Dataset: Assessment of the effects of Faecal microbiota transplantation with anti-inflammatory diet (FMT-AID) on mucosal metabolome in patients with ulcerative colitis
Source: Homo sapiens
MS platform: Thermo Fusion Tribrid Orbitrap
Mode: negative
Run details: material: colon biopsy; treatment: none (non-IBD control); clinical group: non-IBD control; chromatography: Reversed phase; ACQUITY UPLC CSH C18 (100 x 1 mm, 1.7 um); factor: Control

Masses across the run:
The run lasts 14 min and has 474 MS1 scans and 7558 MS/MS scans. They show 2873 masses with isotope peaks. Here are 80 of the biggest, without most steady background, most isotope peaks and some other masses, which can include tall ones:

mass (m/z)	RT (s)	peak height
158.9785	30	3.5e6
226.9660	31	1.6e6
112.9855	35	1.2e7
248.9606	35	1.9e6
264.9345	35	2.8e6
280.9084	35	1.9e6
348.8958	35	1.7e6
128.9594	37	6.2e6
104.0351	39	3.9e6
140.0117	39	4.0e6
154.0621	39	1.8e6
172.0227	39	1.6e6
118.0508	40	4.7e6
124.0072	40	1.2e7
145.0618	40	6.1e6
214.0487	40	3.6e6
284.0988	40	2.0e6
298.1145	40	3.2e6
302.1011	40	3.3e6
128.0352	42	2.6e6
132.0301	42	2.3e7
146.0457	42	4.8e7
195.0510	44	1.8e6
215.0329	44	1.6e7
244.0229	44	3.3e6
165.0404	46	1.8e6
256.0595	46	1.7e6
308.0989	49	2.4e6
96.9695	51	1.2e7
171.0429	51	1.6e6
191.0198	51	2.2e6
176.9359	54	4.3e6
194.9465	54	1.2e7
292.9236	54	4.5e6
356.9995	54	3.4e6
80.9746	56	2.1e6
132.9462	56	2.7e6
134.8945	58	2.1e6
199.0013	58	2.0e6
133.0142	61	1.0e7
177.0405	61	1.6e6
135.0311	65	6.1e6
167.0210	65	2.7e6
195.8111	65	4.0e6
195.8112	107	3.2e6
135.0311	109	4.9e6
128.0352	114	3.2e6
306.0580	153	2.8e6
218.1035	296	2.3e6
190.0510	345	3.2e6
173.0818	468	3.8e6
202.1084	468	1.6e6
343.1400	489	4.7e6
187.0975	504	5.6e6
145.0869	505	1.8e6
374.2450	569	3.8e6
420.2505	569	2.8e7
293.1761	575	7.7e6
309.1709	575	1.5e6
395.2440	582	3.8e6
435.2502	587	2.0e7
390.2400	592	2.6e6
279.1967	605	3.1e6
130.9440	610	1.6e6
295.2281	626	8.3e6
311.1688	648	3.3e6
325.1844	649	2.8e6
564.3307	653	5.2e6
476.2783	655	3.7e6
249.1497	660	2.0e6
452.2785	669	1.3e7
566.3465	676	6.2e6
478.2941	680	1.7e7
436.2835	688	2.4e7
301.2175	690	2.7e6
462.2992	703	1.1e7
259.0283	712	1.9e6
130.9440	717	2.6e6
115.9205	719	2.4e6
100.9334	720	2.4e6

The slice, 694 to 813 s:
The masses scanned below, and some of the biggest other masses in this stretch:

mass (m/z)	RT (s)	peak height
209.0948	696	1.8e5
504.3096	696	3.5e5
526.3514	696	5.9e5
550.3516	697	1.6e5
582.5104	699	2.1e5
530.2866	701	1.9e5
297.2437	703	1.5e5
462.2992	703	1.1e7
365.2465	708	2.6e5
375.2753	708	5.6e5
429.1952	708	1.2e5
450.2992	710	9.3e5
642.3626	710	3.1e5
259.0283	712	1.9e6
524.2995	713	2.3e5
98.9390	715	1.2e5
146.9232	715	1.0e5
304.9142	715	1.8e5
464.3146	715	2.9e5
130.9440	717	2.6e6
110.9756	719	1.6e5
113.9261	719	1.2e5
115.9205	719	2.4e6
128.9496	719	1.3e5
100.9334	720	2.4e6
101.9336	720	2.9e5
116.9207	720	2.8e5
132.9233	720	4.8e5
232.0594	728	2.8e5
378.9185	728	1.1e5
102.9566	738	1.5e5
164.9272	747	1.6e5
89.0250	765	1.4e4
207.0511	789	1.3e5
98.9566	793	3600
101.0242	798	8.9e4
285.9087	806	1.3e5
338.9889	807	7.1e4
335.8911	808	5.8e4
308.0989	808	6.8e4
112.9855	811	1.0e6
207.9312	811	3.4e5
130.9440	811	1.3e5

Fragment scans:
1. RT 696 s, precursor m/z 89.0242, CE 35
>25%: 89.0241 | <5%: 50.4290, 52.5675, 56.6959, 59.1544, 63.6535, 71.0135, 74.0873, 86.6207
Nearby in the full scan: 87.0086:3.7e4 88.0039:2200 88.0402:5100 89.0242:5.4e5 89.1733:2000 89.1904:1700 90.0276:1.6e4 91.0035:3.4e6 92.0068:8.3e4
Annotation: The ion is C3H5O3-. A better scan would help confirm this.

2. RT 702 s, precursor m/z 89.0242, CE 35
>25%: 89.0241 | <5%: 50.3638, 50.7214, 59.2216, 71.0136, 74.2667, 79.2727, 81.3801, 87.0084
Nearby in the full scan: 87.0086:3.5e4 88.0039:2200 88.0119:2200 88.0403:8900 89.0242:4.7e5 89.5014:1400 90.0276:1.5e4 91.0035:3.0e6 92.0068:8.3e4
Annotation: The ion is C3H5O3-. Possibly formed in the source.

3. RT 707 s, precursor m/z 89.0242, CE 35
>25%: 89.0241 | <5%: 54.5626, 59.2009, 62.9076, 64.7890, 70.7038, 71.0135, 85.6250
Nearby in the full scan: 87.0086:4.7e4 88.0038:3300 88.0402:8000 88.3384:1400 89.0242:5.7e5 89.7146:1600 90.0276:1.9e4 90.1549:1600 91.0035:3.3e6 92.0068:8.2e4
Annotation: The ion is C3H5O3-. A better scan would help confirm this.

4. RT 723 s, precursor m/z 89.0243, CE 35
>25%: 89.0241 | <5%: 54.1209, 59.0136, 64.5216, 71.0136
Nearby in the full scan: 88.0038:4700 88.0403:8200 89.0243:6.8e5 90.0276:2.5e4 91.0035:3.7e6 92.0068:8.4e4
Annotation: Tentatively Glyceraldehyde, O=CC(O)CO or a related isomer (C3H6O3, [M-H]-). Estimated probability 0.53.

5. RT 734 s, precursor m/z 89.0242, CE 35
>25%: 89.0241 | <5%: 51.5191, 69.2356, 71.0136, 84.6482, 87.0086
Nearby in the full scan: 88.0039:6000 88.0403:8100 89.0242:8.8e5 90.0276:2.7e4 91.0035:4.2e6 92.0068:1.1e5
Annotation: C3H5O3-; most likely C3H6O3 as [M-H]-. No structure assigned.

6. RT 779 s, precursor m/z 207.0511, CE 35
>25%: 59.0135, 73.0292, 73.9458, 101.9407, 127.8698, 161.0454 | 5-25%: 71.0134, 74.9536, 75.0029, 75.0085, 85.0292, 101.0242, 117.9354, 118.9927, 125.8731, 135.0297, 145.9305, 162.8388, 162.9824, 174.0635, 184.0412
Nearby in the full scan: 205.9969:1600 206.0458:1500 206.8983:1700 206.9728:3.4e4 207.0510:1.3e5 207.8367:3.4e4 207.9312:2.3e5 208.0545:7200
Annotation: The ion is C7H11O7-. Estimated probability 0.99.

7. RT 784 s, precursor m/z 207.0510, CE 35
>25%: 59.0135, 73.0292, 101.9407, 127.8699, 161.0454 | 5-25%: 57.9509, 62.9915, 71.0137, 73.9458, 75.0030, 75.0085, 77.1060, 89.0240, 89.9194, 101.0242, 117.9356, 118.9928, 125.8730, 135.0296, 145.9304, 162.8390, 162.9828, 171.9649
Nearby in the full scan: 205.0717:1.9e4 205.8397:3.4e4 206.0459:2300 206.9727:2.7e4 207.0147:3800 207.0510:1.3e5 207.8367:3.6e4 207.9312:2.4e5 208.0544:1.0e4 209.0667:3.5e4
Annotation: The ion is C7H11O7-. Estimated probability 0.99.

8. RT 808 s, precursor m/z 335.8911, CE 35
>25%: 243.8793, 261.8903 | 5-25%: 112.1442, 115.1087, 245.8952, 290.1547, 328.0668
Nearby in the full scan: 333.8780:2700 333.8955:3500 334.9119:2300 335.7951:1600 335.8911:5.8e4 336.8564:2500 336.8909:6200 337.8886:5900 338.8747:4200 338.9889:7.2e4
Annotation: Reads as inorganic or metal-containing ion. Estimated probability 0.80.

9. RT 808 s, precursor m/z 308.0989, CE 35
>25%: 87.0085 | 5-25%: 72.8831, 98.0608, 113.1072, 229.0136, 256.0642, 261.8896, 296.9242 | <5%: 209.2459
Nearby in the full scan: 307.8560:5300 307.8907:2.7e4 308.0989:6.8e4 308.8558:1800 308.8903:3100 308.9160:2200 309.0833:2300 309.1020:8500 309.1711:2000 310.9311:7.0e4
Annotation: Likely N-acetylneuraminate, CC(=O)NC1C(O)CC(O)(C(=O)O)OC1C(O)C(O)CO (C11H19NO9, [M-H]-). Estimated probability 0.75. Class: Organooxygen compounds. A better scan would help confirm this.
Ranked candidates for C11H19NO9 [M-H]-:
- N-acetylneuraminate, CC(=O)NC1C(O)CC(O)(C(=O)O)OC1C(O)C(O)CO: 0.75
- Aceneuramic acid, CC(=O)NC(C(O)CC(=O)C(=O)O)C(O)C(O)C(O)CO: 0.05
- none of these: 0.20

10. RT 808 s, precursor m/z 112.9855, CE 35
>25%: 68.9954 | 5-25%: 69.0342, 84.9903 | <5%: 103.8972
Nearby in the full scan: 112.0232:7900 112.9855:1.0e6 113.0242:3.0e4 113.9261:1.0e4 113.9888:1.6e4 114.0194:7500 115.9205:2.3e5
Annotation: Likely Trifluoroacetic acid, O=C(O)C(F)(F)F (C2HF3O2, [M-H]-). Estimated probability 0.81. Class: Carboxylic acids and derivatives.
Ranked candidates for C2HF3O2 [M-H]-:
- Trifluoroacetic acid, O=C(O)C(F)(F)F: 0.81
- none of these: 0.19

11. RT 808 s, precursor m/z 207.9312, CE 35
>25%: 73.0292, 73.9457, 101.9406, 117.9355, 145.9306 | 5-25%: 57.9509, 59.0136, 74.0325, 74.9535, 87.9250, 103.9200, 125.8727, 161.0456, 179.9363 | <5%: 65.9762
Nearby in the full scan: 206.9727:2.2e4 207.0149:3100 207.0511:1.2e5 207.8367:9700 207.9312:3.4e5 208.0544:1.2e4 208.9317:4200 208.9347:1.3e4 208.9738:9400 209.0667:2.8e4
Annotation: Reads as inorganic or metal-containing ion. Estimated probability 0.80.

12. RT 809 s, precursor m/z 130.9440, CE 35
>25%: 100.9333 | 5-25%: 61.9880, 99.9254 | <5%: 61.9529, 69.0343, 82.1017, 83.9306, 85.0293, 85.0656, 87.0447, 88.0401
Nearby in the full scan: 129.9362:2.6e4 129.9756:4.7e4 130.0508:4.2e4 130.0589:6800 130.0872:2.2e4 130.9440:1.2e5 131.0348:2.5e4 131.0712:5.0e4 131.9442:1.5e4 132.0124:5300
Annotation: Reads as inorganic or metal-containing ion. Estimated probability 0.80.

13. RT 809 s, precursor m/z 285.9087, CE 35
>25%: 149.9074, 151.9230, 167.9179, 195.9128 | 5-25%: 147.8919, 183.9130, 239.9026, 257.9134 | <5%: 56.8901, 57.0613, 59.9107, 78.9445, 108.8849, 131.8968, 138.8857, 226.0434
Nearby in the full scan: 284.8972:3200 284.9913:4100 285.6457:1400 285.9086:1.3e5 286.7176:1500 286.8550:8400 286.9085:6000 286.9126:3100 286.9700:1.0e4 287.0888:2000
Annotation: Reads as inorganic or metal-containing ion. Estimated probability 0.80.

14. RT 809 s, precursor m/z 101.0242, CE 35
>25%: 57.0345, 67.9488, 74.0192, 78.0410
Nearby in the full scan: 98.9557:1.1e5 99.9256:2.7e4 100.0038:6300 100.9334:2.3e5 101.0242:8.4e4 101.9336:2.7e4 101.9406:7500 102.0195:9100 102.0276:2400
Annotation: Ion formula probably C4H5O3-. Much of the strong signal is not assigned to this ion. The spectrum may be mixed.

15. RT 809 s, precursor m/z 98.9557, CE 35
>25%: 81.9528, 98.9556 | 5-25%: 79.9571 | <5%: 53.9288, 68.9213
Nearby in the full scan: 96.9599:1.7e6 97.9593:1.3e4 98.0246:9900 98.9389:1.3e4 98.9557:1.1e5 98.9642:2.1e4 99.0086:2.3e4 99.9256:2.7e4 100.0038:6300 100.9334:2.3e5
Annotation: Reads as inorganic or metal-containing ion. Estimated probability 0.65.

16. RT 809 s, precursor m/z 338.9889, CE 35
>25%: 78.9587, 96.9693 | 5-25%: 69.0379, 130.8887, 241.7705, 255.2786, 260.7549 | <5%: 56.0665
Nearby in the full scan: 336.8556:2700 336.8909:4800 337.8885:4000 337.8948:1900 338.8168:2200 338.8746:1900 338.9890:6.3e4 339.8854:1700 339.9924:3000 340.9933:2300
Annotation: C6H13O12P2-; most likely C6H14O12P2 as [M-H]-. No structure assigned. Estimated probability 0.77.
Ranked candidates for C6H14O12P2 [M-H]-:
- 1,6-di-O-phosphono-fructose, O=C(COP(=O)(O)O)C(O)C(O)C(O)COP(=O)(O)O: 0.16
- Fosfructose, O=P(O)(O)OCC1OC(O)(COP(=O)(O)O)C(O)C1O: 0.11
- Glucose-1,6-diphosphate, O=P(O)(O)OCC1OC(OP(=O)(O)O)C(O)C(O)C1O: 0.09
- Fructose 2,6-bisphosphate, O=P(O)(O)OCC1OC(CO)(OP(=O)(O)O)C(O)C1O: 0.08
- Inositol 3,4-bisphosphate, O=P(O)(O)OC1C(O)C(O)C(O)C(O)C1OP(=O)(O)O: 0.04
- none of these: 0.52

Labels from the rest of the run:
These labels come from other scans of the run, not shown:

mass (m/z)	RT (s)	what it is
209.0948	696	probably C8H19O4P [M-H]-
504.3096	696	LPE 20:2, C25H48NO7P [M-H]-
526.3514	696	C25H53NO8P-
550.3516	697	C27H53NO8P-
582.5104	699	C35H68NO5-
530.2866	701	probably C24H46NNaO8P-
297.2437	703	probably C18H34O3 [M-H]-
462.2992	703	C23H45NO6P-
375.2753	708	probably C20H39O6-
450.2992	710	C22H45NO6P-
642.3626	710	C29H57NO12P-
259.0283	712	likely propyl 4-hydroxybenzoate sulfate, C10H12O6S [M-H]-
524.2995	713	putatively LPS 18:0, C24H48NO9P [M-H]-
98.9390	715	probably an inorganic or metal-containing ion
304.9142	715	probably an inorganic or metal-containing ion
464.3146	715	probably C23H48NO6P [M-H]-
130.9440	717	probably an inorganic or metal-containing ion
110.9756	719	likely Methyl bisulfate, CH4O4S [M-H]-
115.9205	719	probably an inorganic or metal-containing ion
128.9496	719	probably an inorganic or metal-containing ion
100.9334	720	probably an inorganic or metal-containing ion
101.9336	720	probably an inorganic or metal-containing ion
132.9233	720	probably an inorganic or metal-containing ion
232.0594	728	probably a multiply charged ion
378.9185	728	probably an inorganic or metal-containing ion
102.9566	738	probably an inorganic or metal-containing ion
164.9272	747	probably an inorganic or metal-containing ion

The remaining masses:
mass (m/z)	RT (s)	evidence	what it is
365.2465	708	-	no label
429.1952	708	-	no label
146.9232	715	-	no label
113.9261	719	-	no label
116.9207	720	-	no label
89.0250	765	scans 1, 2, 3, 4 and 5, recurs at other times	tentatively Glyceraldehyde or an isomer, C3H6O3 [M-H]- (perhaps background, or a peak's tail)
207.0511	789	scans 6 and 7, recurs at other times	C7H11O7- (perhaps background, or a peak's tail)
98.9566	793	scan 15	probably an inorganic or metal-containing ion
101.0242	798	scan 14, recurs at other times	tentatively C4H5O3- (the spectrum may be mixed) (perhaps background, or a peak's tail)
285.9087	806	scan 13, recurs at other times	probably an inorganic or metal-containing ion (perhaps background, or a peak's tail)
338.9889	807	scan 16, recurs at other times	probably C6H14O12P2 [M-H]- (perhaps background, or a peak's tail)
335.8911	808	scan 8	probably an inorganic or metal-containing ion
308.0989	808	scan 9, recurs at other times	likely N-acetylneuraminate, C11H19NO9 [M-H]- (perhaps background, or a peak's tail)
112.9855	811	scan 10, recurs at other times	likely Trifluoroacetic acid, C2HF3O2 [M-H]-, usually a lab contaminant (perhaps background, or a peak's tail)
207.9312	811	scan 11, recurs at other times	probably an inorganic or metal-containing ion (perhaps background, or a peak's tail)
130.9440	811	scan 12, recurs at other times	probably an inorganic or metal-containing ion (perhaps background, or a peak's tail)